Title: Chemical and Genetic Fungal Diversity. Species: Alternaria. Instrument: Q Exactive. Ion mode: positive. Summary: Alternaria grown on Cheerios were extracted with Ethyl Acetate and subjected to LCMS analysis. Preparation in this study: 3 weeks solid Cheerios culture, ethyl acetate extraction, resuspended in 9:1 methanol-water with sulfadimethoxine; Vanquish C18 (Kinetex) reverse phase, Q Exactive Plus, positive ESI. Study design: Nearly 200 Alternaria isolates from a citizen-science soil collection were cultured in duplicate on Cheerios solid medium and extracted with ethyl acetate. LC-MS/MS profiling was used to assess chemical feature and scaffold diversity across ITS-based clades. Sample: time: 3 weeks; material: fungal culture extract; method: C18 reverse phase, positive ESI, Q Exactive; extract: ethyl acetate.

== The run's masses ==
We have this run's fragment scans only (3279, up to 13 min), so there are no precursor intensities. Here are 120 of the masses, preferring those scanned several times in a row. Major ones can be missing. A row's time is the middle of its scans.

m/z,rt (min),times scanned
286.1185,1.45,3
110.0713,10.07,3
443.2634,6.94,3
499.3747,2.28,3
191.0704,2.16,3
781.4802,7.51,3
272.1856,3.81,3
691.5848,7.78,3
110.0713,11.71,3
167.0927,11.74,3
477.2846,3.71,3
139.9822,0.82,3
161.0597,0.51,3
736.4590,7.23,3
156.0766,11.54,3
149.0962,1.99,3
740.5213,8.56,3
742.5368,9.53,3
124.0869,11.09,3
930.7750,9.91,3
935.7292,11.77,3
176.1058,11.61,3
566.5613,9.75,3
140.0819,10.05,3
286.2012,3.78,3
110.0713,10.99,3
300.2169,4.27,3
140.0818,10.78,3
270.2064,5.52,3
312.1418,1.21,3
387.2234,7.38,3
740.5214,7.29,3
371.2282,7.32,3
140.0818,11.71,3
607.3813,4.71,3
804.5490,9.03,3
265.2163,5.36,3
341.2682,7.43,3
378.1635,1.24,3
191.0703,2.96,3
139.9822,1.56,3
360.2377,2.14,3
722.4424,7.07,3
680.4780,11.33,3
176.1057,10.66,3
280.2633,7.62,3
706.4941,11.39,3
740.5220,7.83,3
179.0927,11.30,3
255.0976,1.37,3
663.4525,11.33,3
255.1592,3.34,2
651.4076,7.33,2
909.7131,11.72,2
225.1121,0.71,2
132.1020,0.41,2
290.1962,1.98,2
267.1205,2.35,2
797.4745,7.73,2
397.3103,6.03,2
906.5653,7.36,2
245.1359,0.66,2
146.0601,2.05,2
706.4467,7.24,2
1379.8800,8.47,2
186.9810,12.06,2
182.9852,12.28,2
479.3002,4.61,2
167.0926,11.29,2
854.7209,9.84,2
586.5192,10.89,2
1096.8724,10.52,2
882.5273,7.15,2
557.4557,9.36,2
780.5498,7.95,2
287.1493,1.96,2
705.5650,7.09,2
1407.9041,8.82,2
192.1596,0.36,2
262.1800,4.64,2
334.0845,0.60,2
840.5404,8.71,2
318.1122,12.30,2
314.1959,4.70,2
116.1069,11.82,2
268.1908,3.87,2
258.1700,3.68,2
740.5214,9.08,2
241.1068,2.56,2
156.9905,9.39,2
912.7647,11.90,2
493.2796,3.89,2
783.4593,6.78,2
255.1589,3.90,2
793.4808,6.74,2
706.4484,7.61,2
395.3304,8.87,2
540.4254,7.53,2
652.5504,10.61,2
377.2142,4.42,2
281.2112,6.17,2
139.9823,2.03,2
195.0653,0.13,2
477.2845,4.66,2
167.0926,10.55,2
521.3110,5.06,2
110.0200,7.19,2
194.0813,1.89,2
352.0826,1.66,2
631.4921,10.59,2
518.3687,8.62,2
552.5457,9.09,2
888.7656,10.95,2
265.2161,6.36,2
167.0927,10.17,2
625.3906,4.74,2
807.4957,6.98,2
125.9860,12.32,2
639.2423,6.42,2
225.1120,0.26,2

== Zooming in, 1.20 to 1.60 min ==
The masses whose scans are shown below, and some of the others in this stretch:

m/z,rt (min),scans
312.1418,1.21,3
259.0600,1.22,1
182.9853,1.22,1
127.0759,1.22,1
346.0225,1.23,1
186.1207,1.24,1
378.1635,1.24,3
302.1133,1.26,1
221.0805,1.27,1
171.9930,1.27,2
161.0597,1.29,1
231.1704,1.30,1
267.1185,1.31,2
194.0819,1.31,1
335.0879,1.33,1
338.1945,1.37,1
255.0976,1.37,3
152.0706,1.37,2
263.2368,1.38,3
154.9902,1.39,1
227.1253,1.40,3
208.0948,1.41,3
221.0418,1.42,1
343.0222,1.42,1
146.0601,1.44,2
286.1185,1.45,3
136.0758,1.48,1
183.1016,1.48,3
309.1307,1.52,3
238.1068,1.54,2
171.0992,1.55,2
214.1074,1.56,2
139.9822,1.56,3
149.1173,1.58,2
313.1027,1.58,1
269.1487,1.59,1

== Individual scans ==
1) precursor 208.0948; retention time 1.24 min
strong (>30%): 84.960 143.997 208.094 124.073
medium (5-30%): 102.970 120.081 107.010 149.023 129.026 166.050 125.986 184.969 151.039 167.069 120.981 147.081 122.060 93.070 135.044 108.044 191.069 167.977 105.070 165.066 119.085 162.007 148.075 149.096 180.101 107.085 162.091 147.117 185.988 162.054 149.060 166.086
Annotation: Ion formula probably C9H15NNaO3+. This ion alone may not settle the call. Much of the strong signal is not assigned to this ion.

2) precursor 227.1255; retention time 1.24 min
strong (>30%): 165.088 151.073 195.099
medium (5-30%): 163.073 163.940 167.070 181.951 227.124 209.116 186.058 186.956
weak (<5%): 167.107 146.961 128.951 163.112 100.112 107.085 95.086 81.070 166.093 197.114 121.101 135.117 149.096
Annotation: Ion formula probably C10H20NaO4+. The call may need more than this one scan. (p = 0.65).
Annotated peaks:
151.073: C7H12NaO2+
165.088: C8H14NaO2+
167.107: C10H15O2+
195.099: C9H16NaO3+
227.124: C10H20NaO4+ precursor

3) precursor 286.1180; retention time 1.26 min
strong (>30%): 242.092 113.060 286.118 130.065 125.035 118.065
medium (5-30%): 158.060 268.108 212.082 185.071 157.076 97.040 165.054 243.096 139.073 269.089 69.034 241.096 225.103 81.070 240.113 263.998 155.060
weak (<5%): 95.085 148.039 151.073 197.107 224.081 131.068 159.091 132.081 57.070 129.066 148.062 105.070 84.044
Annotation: Ion C15H16N3O3+, likely [M+H]+ of C15H15N3O3; structure open. (p = 0.87).
Structure candidates, most likely first:
CC(O)C1NC(=O)C(=Cc2c[nH]c3ccccc23)NC1=O as [M+H]+ (in silico): 0.11
CC(O)C1NC(=O)C2CC3(O)c4ccccc4NC3N2C1=O as [M+H-H2O]+: 0.05
3-(3-hydroxypropylamino)-4-(1H-indol-3-yl)pyrrole-2,5-dione, O=C1NC(=O)C(c2c[nH]c3ccccc23)=C1NCCCO as [M+H]+: 0.04
something else: 0.80
Annotated peaks:
69.034: C4H5O+
81.070: C6H9+
95.085: C7H11+
97.040: C4H5N2O+
113.060: C6H9O2+
118.065: C8H8N+
125.035: C5H5N2O2+
130.065: C9H8N+
148.039: C8H6NO2+
155.060: C10H7N2+
157.076: C10H9N2+
158.060: C10H8NO+
165.054: C9H9O3+
185.071: C11H9N2O+
197.107: C13H13N2+
212.082: C12H10N3O+
224.081: C13H10N3O+
225.103: C14H13N2O+
240.113: C14H14N3O+
241.096: C14H13N2O2+
242.092: C13H12N3O2+
268.108: C15H14N3O2+
286.118: C15H16N3O3+ precursor

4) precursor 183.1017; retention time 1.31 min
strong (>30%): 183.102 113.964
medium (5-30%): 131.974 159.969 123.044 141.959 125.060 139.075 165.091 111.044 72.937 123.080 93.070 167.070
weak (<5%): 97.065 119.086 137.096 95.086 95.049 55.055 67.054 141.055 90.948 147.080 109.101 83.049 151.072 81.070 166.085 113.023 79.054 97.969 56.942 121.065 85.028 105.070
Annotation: Ion C10H15O3+, likely [M+H]+ of C10H14O3; structure open.

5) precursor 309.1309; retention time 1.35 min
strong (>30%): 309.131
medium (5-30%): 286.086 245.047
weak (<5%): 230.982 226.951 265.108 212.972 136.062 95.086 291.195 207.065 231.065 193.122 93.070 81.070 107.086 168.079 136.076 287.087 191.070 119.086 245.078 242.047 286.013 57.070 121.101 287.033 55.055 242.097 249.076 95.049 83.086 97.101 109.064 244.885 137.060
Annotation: Ion formula probably C14H22NaO6+. This scan alone may not settle the call.

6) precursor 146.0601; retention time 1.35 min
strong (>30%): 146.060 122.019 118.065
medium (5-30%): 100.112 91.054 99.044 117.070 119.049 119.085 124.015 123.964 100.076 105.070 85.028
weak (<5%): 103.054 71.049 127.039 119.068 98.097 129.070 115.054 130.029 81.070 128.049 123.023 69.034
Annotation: Ion formula probably C9H8NO+.

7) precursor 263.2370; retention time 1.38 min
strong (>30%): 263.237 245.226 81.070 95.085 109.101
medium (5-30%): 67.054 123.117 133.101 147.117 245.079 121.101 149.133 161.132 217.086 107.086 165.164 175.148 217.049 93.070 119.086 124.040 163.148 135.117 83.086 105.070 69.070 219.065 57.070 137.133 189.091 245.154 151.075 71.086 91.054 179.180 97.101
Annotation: Ion formula C18H31O+; adduct and structure open. (p = 1.00). Class: Fatty Acyls.
Annotated peaks:
57.070: C4H9+
67.054: C5H7+
69.070: C5H9+
71.086: C5H11+
81.070: C6H9+
83.086: C6H11+
91.054: C7H7+
93.070: C7H9+
95.085: C7H11+
97.101: C7H13+
105.070: C8H9+
107.086: C8H11+
109.101: C8H13+
119.086: C9H11+
123.117: C9H15+
133.101: C10H13+
135.117: C10H15+
137.133: C10H17+
147.117: C11H15+
149.133: C11H17+
161.132: C12H17+
163.148: C12H19+
165.164: C12H21+
175.148: C13H19+
179.180: C13H23+
245.226: C18H29+
263.237: C18H31O+ precursor

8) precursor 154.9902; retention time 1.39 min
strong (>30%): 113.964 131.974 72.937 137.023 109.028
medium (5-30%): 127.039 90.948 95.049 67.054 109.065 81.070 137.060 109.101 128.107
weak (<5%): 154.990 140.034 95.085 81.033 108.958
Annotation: Probably not a sample metabolite as such: iron adduct ion, FeC4H7N2O+. (p = 0.93)

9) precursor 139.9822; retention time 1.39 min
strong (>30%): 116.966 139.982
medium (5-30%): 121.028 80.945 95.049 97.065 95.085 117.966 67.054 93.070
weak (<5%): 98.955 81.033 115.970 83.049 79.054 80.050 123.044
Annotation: No formula scored well. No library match.

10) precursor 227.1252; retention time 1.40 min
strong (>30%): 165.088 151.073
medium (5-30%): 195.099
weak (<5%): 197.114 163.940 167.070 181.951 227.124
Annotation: Precursor loses CH4O to 195.099. Candidate ion formulas, none certain: C10H20NaO4+ 0.21. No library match.

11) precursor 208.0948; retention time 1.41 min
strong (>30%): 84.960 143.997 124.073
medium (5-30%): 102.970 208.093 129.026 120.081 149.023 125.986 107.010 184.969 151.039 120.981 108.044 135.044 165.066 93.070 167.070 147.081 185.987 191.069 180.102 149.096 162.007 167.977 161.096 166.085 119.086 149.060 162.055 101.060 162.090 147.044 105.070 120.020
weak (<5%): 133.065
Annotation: Ion formula probably C9H15NNaO3+. This ion alone may not settle the call. Much of the strong signal is not assigned to this ion.

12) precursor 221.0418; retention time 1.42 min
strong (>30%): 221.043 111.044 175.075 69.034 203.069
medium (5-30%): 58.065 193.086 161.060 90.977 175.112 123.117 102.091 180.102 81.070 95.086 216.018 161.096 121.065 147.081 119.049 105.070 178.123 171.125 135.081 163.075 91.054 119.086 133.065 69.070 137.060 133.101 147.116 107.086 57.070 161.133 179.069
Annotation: Ion C9H10NaO5+, likely [M+Na]+ of C9H10O5; structure open.

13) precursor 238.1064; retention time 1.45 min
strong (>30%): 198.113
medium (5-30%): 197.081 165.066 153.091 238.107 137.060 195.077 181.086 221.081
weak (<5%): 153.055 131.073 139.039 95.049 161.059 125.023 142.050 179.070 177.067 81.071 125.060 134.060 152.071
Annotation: Ion formula probably C12H16NO4+. (p = 0.64).
Annotated peaks:
95.049: C6H7O+
137.060: C8H9O2+
139.039: C7H7O3+
153.055: C8H9O3+
153.091: C9H13O2+
181.086: C10H13O3+
197.081: C10H13O4+
221.081: C12H13O4+
238.107: C12H16NO4+ precursor

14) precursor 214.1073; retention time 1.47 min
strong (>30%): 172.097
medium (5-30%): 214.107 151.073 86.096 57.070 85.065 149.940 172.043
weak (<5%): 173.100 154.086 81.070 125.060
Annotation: Ion C10H16NO4+, likely [M+H]+ of C10H15NO4; structure open. (p = 0.77).
Annotated peaks:
57.070: C4H9+
85.065: C5H9O+
86.096: C5H12N+
172.097: C8H14NO3+
214.107: C10H16NO4+ precursor

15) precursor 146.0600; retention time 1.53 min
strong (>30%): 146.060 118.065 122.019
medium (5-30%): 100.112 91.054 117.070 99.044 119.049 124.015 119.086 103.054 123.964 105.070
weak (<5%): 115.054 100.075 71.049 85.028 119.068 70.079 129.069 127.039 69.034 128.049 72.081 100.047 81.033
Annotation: Ion formula probably C9H8NO+.

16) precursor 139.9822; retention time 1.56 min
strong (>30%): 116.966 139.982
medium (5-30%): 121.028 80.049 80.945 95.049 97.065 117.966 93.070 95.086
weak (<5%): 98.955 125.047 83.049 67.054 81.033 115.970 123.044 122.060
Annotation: No formula scored well. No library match.

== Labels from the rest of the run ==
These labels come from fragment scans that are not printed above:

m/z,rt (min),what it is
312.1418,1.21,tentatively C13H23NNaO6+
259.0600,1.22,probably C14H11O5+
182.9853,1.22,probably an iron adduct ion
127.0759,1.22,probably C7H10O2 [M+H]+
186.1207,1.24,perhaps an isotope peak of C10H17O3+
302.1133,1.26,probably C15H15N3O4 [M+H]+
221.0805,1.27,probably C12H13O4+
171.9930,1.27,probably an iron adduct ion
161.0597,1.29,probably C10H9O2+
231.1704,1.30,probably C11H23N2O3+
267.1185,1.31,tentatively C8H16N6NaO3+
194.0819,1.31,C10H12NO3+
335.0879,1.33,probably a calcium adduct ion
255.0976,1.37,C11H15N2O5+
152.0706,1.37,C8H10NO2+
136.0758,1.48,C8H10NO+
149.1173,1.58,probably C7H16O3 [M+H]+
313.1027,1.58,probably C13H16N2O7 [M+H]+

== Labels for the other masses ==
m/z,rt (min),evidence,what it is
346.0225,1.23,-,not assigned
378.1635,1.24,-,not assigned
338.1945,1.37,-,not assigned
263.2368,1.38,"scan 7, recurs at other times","C18H31O+ (perhaps background, or a peak's tail)"
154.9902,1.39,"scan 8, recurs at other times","probably an iron adduct ion (perhaps background, or a peak's tail)"
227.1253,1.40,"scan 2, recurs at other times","tentatively C10H20NaO4+ (perhaps background, or a peak's tail)"
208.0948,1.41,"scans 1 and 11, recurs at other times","tentatively C9H15NNaO3+ (the spectrum may be mixed) (perhaps background, or a peak's tail)"
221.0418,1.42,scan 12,probably C9H10O5 [M+Na]+
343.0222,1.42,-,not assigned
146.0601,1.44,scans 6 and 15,tentatively C9H8NO+
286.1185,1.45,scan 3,probably C15H15N3O3 [M+H]+
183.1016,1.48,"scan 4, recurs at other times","probably C10H14O3 [M+H]+ (perhaps background, or a peak's tail)"
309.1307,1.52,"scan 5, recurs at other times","tentatively C14H22NaO6+ (perhaps background, or a peak's tail)"
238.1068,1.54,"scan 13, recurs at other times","tentatively C12H16NO4+ (perhaps background, or a peak's tail)"
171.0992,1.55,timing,probably [M+Na]+ of the molecule that gives 149.1173 (C7H16O3)
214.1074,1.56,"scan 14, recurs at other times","probably C10H15NO4 [M+H]+ (perhaps background, or a peak's tail)"
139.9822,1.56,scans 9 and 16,not assigned
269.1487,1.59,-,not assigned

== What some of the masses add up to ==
- At 1.58 min, 2 masses probably come from one molecule, C7H16O3: 149.1173 [M+H]+ and 171.0992 [M+Na]+.